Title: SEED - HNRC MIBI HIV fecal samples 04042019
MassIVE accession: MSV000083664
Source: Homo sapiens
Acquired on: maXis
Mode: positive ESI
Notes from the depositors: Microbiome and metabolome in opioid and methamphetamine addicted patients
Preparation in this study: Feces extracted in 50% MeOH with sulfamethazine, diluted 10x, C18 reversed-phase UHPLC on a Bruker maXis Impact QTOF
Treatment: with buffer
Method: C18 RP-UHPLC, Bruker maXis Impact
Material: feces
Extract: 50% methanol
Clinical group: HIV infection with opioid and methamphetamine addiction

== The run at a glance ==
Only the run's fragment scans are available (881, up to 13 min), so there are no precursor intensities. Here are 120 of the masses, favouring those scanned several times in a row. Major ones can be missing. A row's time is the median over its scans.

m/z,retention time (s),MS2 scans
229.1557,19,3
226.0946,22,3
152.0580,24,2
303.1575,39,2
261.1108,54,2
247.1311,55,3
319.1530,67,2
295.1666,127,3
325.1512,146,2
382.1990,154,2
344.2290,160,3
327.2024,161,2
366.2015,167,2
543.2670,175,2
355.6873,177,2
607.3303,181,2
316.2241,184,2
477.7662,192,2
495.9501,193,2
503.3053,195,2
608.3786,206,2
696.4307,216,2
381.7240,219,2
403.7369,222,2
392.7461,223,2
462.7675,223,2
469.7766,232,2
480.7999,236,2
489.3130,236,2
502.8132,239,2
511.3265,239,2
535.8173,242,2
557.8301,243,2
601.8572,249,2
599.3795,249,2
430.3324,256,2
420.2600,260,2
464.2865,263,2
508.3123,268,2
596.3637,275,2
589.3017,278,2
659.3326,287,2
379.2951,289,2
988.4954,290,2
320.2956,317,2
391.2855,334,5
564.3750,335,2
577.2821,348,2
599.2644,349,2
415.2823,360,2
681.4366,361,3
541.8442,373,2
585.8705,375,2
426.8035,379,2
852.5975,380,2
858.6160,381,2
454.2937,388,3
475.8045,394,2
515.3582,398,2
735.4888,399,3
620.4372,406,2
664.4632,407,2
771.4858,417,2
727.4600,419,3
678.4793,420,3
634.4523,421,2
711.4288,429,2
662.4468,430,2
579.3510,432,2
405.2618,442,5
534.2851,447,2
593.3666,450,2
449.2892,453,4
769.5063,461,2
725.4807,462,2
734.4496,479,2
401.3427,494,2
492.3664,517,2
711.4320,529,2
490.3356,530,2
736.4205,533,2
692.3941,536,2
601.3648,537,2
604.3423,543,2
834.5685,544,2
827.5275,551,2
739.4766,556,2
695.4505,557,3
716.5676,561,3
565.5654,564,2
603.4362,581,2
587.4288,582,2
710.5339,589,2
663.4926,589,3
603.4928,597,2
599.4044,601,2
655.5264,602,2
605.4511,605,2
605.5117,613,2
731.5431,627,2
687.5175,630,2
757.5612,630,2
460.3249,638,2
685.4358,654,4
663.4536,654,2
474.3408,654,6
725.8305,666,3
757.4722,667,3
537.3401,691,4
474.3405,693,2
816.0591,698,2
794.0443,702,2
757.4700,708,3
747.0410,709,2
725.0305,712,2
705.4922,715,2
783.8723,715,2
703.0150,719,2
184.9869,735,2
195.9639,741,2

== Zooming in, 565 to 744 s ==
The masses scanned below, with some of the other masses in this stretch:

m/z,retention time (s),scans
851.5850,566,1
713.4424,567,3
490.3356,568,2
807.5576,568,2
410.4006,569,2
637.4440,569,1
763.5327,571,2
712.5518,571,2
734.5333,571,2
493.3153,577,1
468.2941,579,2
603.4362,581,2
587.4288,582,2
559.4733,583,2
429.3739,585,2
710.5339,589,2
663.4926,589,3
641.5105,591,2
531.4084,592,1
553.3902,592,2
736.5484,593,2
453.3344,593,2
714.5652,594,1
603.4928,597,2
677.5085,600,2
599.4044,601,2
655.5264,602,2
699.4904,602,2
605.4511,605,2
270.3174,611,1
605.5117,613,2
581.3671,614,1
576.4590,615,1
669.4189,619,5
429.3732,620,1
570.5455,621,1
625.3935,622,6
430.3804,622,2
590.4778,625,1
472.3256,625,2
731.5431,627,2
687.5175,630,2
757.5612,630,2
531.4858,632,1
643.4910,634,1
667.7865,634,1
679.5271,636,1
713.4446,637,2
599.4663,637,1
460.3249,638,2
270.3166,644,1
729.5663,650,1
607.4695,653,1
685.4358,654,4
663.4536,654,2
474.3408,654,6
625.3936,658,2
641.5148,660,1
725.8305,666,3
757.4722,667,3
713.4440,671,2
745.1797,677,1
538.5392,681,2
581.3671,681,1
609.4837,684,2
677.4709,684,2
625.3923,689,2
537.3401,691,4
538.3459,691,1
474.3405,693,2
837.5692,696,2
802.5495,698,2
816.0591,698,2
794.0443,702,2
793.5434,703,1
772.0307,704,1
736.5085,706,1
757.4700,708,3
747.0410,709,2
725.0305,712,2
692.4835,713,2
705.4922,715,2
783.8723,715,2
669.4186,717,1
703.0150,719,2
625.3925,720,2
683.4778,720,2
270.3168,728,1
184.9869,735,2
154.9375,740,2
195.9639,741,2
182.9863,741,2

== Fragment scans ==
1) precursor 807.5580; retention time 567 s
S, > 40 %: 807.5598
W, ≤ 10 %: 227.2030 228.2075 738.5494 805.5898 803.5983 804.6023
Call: Composition C44H80NaO11+; not identified further. Another ion of the same compound would help confirm this.

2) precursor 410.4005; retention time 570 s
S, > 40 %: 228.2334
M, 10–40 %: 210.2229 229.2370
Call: Composition C26H52NO2+; not identified further. (p = 0.95). Likely class: Fatty Acyls. A better scan would help confirm this.
Peak assignments: 210.2229: C14H28N+ | 228.2334: C14H30NO+

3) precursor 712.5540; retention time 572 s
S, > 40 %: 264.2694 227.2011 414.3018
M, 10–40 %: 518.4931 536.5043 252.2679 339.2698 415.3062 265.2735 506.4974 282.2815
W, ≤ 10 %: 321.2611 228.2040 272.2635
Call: Ion formula probably C44H74NO6+. (p = 0.69).
Peak assignments: 227.2011: C14H27O2+ | 264.2694: C18H34N+ | 282.2815: C18H36NO+ | 321.2611: C24H33+ | 339.2698: C24H35O+ | 414.3018: C26H40NO3+ | 506.4974: C33H64NO2+ | 518.4931: C34H64NO2+ | 536.5043: C34H66NO3+
Possible structures for C44H73NO6 [M+H]+ (probability): CCCCCC=CCC=CCCCCCCCC(=O)OC1CCC2(C)C(CCC3C2CC(O)C2(C)C(C(C)CCC(=O)NCC(=O)O)CCC32)C1: 40% | none of these: 60%

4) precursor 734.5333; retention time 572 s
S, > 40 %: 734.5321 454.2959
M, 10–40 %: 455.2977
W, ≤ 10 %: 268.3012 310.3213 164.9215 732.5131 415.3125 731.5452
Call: [M+Na]+ of C44H73NO6; a weak lead is CCCCCC=CCC=CCCCCCCCC(=O)OC1CCC2(C)C(CCC3C2CC(O)C2(C)C(C(C)CCC(=O)NCC(=O)O)CCC32)C1 or something close to it. A better scan would help confirm this. (p = 0.50).
Peak assignments: 268.3012: C18H38N+ | 734.5321: C44H73NNaO6+ precursor

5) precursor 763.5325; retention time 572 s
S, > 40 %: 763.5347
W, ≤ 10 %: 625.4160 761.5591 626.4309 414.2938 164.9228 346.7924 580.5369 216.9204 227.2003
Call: Composition C42H76NaO10+; not identified further. Another ion of the same compound would help confirm this.

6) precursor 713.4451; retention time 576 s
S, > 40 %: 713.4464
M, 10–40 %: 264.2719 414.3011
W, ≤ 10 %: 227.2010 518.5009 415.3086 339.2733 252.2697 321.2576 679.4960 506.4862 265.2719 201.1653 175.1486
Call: C36H66NaO12+; most likely C36H66O12 as [M+Na]+. No structure assigned. Another ion of the same compound would help confirm this. (p = 0.85).
Peak assignments: 201.1653: C15H21+ | 227.2010: C14H27O2+ | 339.2733: C24H35O+ | 713.4464: C36H66NaO12+ precursor

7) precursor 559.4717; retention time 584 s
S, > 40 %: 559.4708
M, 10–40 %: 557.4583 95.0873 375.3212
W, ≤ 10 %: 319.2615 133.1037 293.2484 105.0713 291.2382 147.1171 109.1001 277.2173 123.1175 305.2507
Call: Ion formula probably C36H63O4+. A better scan would help confirm this.

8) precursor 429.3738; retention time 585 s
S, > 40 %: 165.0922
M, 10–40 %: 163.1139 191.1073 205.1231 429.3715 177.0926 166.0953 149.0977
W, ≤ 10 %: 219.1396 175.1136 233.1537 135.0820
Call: Composition C29H49O2+; not identified further. (p = 0.98).
Peak assignments: 135.0820: C9H11O+ | 149.0977: C10H13O+ | 163.1139: C11H15O+ | 165.0922: C10H13O2+ | 175.1136: C12H15O+ | 177.0926: C11H13O2+ | 191.1073: C12H15O2+ | 205.1231: C13H17O2+ | 219.1396: C14H19O2+ | 233.1537: C15H21O2+ | 429.3715: C29H49O2+ precursor
Possible structures for C29H48O2 [M+H]+ (probability): Cc1c(C)c2c(c(C)c1O)CCC(C)(C=CCC(C)CCCC(C)CCCC(C)C)O2: 26% | none of these: 74%

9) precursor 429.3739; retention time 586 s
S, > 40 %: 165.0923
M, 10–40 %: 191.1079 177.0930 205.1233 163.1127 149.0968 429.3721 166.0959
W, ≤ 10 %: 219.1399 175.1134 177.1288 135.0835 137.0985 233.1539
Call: C29H49O2+; most likely C29H48O2 as [M+H]+. No structure assigned. (p = 0.73).
Peak assignments: 137.0985: C9H13O+ | 149.0968: C10H13O+ | 163.1127: C11H15O+ | 165.0923: C10H13O2+ | 175.1134: C12H15O+ | 177.0930: C11H13O2+ | 177.1288: C12H17O+ | 191.1079: C12H15O2+ | 205.1233: C13H17O2+ | 219.1399: C14H19O2+ | 233.1539: C15H21O2+ | 429.3721: C29H49O2+ precursor

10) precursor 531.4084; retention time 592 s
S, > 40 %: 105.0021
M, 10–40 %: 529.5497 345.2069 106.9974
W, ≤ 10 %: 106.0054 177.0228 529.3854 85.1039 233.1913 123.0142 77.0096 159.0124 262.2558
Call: C30H59O5S+; most likely C30H58O5S as [M+H]+. No structure assigned. (p = 0.95). Likely class: Carboxylic acids and derivatives.
Peak assignments: 105.0021: C3H5O2S+ | 106.9974: C2H3O5+ | 159.0124: C6H7O3S+ | 177.0228: C6H9O4S+ | 233.1913: C16H25O+

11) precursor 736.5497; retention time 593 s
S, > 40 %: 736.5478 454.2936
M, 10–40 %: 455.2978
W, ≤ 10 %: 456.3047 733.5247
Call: C44H75NNaO6+; most likely C44H75NO6 as [M+Na]+. No structure assigned. (p = 0.95).
Peak assignments: 454.2936: C26H41NNaO4+ | 736.5478: C44H75NNaO6+ precursor
Possible structures for C44H75NO6 [M+Na]+ (probability): CCCCCCCCC=CCCCCCCCC(=O)OC1CCC2(C)C(CCC3C2CC(O)C2(C)C(C(C)CCC(=O)NCC(=O)O)CCC32)C1 (in silico): 8% | CCCCCCCCC=CCCCCCCCC(=O)OC1CC2C(CCC3CC(O)CCC32C)C2CCC(C(C)CCC(=O)NCC(=O)O)C12C (in silico): 5% | CCCCCCCCC=CCCCCCCCC(=O)OC1CC2CC(O)CCC2(C)C2CCC3(C)C(C(C)CCC(=O)NCC(=O)O)CCC3C12 (in silico): 3% | none of these: 84%

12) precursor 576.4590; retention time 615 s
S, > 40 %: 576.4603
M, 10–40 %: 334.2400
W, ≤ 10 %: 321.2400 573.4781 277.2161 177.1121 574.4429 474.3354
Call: [M+Na]+ of C33H63NO5; a weak lead is NAGly 15:0/16:0, CCCCCCCCCCCCCCC(=O)OC(CCCCCCCC)CCCCCCC(=O)NCC(=O)O or something close to it. A better scan would help confirm this. (p = 0.62).
Peak assignments: 321.2400: C18H34NaO3+ | 334.2400: C18H33NNaO3+ | 576.4603: C33H63NNaO5+ precursor
Possible structures for C33H63NO5 [M+Na]+ (probability): NAGly 15:0/16:0, CCCCCCCCCCCCCCC(=O)OC(CCCCCCCC)CCCCCCC(=O)NCC(=O)O: 32% | Topostin B-553, CCCCCCCCCCCCCC(CC(=O)NCC(=O)O)OC(=O)CCCCCCCCCCCC(C)C: 11% | CC(C)CCCCCCCCCCCC(=O)OC(CCCCCCCCCCC(C)C)CC(=O)NCC(=O)O: 7% | none of these: 50%

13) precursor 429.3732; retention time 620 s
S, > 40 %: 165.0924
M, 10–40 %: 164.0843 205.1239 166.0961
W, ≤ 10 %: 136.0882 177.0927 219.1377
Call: C29H49O2+; most likely C29H48O2 as [M+H]+. No structure assigned. (p = 0.73). Likely class: Prenol lipids.
Peak assignments: 165.0924: C10H13O2+ | 177.0927: C11H13O2+ | 205.1239: C13H17O2+ | 219.1377: C14H19O2+

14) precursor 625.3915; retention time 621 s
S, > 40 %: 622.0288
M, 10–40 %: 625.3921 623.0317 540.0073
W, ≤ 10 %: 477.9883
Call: Ion formula probably C32H58NaO10+. Another ion of the same compound would help confirm this. Some main peaks are unassigned, so the spectrum may be mixed.

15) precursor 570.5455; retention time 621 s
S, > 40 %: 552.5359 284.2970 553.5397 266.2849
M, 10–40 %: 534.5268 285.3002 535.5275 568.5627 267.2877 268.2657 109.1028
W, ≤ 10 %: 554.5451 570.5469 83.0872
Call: Tentatively the lipid Cer 35:0;O3 (C35H71NO4, [M+H]+). (p = 0.51).
Peak assignments: 83.0872: C6H11+ | 109.1028: C8H13+ | 266.2849: C18H36N+ | 268.2657: C17H34NO+ | 284.2970: C18H38NO+ | 534.5268: C35H68NO2+ | 552.5359: C35H70NO3+ | 570.5469: C35H72NO4+ precursor

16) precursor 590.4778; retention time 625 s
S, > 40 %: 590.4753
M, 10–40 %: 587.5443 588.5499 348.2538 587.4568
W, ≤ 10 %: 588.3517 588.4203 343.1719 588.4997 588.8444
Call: Ion formula probably C34H65NNaO5+. A better scan would help confirm this.

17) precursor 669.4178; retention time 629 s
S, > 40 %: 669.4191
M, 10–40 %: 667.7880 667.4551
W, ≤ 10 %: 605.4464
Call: Ion formula probably C34H62NaO11+. Another ion of the same compound would help confirm this.

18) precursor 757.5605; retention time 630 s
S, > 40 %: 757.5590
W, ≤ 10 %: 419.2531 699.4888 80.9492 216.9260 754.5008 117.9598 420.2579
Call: Ion formula probably C44H78NaO8+. Another ion of the same compound would help confirm this.

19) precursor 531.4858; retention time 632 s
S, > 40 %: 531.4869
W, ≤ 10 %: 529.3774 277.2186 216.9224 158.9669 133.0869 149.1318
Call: Ion formula probably C32H64N2NaO2+. Another ion of the same compound would help confirm this.

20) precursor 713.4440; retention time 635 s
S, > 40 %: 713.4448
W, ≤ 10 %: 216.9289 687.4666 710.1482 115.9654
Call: Ion formula probably C36H66NaO12+. Another ion of the same compound would help confirm this.

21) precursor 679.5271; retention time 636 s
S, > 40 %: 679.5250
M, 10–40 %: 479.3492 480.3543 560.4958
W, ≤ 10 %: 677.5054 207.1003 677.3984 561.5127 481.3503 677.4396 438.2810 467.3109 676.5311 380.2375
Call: Ion formula probably C42H72NaO5+. A better scan would help confirm this.

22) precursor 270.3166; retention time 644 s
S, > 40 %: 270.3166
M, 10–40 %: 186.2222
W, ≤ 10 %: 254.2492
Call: Composition C18H40N+; not identified further. (p = 1.00).
Peak assignments: 186.2222: C12H28N+ | 270.3166: C18H40N+ precursor

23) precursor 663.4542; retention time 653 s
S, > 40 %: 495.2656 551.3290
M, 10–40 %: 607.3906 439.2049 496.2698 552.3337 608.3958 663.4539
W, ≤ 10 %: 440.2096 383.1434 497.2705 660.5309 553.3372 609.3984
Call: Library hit: Tris(2,4-di-tert-butylphenyl)phosphate; C42H63O4P; [M+H]+; c1c(C(C)(C)C)ccc(OP(=O)(Oc2ccc(C(C)(C)C)cc2C(C)(C)C)Oc2ccc(C(C)(C)C)cc2C(C)(C)C)c1C(C)(C)C.
Peak assignments: 383.1434: C22H24O4P+ | 439.2049: C26H32O4P+ | 495.2656: C30H40O4P+ | 551.3290: C34H48O4P+ | 607.3906: C38H56O4P+ | 663.4539: C42H64O4P+ precursor

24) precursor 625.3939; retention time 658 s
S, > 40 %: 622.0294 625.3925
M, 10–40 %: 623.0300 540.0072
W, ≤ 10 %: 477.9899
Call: Composition C32H58NaO10+; not identified further. Another ion of the same compound would help confirm this. Some main peaks are unassigned, so the spectrum may be mixed.

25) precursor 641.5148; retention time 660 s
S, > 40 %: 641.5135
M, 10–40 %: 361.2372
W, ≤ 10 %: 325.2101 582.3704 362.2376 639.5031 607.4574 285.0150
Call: Ion formula probably C41H69O5+. A better scan would help confirm this.

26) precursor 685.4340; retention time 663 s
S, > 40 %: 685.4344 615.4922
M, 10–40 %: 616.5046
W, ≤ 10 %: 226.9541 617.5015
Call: Appears at about the same time as scan 23, and together they fit one molecule, C42H63O4P, as [M+H]+ there and [M+Na]+ here. That would make the ion C42H63NaO4P+.

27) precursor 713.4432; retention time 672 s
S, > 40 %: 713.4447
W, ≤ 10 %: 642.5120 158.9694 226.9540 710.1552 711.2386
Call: Ion formula probably C36H66NaO12+. Another ion of the same compound would help confirm this.

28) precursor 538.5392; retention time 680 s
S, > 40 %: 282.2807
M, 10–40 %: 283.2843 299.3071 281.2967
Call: [M+H]+ of C34H68N2O2; a weak lead is N-[2-(hexadecanoylamino)ethyl]hexadecanamide, CCCCCCCCCCCCCCCC(=O)NCCNC(=O)CCCCCCCCCCCCCCC or something close to it. The selected precursor is its M+1 isotope peak. (p = 0.51)

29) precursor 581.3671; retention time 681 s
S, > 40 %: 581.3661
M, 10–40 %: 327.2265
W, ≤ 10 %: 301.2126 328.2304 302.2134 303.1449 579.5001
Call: Ion formula probably C30H54NaO9+. Another ion of the same compound would help confirm this.

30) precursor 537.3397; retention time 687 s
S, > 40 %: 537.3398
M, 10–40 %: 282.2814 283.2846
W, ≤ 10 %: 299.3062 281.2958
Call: Ion formula probably C28H50NaO8+. Another ion of the same compound would help confirm this.

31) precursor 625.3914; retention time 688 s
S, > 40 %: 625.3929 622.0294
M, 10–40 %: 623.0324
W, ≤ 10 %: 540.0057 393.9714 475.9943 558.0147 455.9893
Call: Ion formula probably C32H58NaO10+. Another ion of the same compound would help confirm this.

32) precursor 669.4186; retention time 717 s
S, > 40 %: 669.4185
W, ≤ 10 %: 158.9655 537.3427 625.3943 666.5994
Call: Composition C34H62NaO11+; not identified further. Another ion of the same compound would help confirm this. (p = 0.91).
Peak assignments: 537.3427: C28H50NaO8+ | 669.4185: C34H62NaO11+ precursor

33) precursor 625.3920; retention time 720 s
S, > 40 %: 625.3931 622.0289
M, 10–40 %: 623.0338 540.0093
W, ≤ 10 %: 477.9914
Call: Composition C32H58NaO10+; not identified further. Another ion of the same compound would help confirm this. Some main peaks are unassigned, so the spectrum may be mixed.

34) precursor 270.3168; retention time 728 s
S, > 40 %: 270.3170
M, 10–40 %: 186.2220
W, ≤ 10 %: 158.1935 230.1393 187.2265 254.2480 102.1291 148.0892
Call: Composition C18H40N+; not identified further. A better scan would help confirm this.

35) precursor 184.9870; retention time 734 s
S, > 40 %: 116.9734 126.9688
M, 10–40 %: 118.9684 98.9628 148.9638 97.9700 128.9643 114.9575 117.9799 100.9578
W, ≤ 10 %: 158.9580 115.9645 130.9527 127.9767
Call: Likely inorganic or metal-containing ion. (p = 0.80)

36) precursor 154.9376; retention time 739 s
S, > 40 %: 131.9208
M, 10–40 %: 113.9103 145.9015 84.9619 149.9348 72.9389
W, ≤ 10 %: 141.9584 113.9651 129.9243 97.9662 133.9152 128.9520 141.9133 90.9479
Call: Likely inorganic or metal-containing ion. (p = 0.80)

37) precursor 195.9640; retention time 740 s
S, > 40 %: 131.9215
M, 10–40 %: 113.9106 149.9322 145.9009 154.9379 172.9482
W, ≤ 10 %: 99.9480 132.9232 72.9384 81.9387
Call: Likely inorganic or metal-containing ion. (p = 0.80)

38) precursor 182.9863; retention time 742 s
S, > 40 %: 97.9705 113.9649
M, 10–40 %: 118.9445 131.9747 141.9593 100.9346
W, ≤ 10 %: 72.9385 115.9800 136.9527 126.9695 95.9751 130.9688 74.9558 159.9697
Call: Likely inorganic or metal-containing ion. (p = 0.80)

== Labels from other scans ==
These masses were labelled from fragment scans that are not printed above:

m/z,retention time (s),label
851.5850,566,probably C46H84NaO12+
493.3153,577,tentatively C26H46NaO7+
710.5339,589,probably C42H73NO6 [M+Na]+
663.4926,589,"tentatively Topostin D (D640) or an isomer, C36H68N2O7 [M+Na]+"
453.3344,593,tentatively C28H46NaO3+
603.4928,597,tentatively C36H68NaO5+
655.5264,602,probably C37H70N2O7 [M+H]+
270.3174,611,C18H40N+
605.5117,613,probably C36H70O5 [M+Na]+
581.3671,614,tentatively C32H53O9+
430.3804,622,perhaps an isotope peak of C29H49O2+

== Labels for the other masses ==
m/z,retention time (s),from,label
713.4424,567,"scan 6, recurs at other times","probably C36H66O12 [M+Na]+ (perhaps background, or a peak's tail)"
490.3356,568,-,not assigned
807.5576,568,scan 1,probably C44H80NaO11+
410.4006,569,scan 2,probably C26H52NO2+
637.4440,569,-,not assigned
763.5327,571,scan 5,probably C42H76NaO10+
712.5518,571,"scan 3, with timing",probably [M+H]+ of the molecule that gives 734.5333 (C44H73NO6)
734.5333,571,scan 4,"tentatively CCCCCC=CCC=CCCCCCCCC(=O)OC1CCC2(C)C(CCC3C2CC(O)C2(C)C(C(C)CCC(=O)NCC(=O)O)CCC32)C1 or an isomer, C44H73NO6 [M+Na]+"
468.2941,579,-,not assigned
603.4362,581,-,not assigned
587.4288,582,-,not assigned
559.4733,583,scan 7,tentatively C36H63O4+
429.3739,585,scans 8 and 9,probably C29H48O2 [M+H]+
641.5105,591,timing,probably [M+H]+ of the molecule that gives 663.4926 (tentatively Topostin D (D640) or an isomer)
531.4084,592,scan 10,probably C30H58O5S [M+H]+
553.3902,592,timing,probably [M+Na]+ of the molecule that gives 531.4084 (C30H58O5S)
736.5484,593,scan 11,probably C44H75NO6 [M+Na]+
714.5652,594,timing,probably [M+H]+ of the molecule that gives 736.5484 (C44H75NO6)
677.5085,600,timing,probably [M+Na]+ of the molecule that gives 655.5264 (C37H70N2O7)
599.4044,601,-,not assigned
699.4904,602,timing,probably [M+2Na-H]+ of the molecule that gives 655.5264 (C37H70N2O7)
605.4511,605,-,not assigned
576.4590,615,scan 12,"tentatively NAGly 15:0/16:0 or an isomer, C33H63NO5 [M+Na]+"
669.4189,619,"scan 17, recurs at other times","tentatively C34H62NaO11+ (perhaps background, or a peak's tail)"
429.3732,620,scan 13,probably C29H48O2 [M+H]+
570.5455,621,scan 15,"tentatively Cer 35:0;O3, C35H71NO4 [M+H]+"
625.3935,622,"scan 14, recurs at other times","tentatively C32H58NaO10+ (the spectrum may be mixed) (perhaps background, or a peak's tail)"
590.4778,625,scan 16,tentatively C34H65NNaO5+
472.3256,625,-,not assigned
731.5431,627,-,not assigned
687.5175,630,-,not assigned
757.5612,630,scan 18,tentatively C44H78NaO8+
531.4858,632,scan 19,tentatively C32H64N2NaO2+
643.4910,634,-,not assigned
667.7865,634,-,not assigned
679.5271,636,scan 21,tentatively C42H72NaO5+
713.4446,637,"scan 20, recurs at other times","tentatively C36H66NaO12+ (perhaps background, or a peak's tail)"
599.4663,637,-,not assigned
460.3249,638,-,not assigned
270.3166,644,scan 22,C18H40N+
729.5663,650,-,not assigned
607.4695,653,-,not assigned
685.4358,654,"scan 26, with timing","probably [M+Na]+ of the molecule that gives 663.4536 (putatively Tris(2,4-di-tert-butylphenyl)phosphate), usually a lab contaminant"
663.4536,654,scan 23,"putatively Tris(2,4-di-tert-butylphenyl)phosphate, C42H63O4P [M+H]+, usually a lab contaminant"
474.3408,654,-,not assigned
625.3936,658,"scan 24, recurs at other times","probably C32H58NaO10+ (the spectrum may be mixed) (perhaps background, or a peak's tail)"
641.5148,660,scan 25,tentatively C41H69O5+
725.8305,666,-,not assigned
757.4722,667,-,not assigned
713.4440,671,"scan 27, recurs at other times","tentatively C36H66NaO12+ (perhaps background, or a peak's tail)"
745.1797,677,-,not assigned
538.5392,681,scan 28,perhaps an isotope peak of C34H69N2O2+
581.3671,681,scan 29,tentatively C30H54NaO9+
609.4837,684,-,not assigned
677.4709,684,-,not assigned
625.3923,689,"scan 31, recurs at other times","tentatively C32H58NaO10+ (perhaps background, or a peak's tail)"
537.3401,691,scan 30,tentatively C28H50NaO8+
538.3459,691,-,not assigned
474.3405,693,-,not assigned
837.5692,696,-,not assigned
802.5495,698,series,"probably a PEG-type polymer or detergent, in a series 44.026 Da apart in neutral mass"
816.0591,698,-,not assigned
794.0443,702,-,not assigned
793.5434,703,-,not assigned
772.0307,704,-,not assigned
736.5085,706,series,"probably a PEG-type polymer or detergent, in a series 44.026 Da apart in neutral mass"
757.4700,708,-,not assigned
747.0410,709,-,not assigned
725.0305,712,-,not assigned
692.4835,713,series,"probably a PEG-type polymer or detergent, in a series 44.026 Da apart in neutral mass"
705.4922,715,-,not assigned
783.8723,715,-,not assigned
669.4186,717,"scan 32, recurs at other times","probably C34H62NaO11+ (perhaps background, or a peak's tail)"
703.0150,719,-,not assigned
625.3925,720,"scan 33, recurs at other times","probably C32H58NaO10+ (the spectrum may be mixed) (perhaps background, or a peak's tail)"
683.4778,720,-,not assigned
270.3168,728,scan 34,probably C18H40N+
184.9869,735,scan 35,probably an inorganic or metal-containing ion
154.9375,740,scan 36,probably an inorganic or metal-containing ion
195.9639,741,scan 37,probably an inorganic or metal-containing ion
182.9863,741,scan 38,probably an inorganic or metal-containing ion

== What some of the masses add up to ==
- At 571 s, 2 masses probably come from one molecule, tentatively CCCCCC=CCC=CCCCCCCCC(=O)OC1CCC2(C)C(CCC3C2CC(O)C2(C)C(C(C)CCC(=O)NCC(=O)O)CCC32)C1 or an isomer (C44H73NO6): 734.5333 [M+Na]+ and 712.5518 [M+H]+.
- At 589 s, 2 masses probably come from one molecule, tentatively Topostin D (D640) or an isomer (C36H68N2O7): 663.4926 [M+Na]+ and 641.5105 [M+H]+.
- At 592 s, 2 masses probably come from one molecule, C30H58O5S: 531.4084 [M+H]+ and 553.3902 [M+Na]+.
- At 593 s, 2 masses probably come from one molecule, C44H75NO6: 736.5484 [M+Na]+ and 714.5652 [M+H]+.
- At 602 s, 3 masses probably come from one molecule, C37H70N2O7: 655.5264 [M+H]+, 677.5085 [M+Na]+ and 699.4904 [M+2Na-H]+.
- At 654 s, 2 masses probably come from one molecule, putatively Tris(2,4-di-tert-butylphenyl)phosphate (C42H63O4P), usually a lab contaminant: 663.4536 [M+H]+ and 685.4358 [M+Na]+.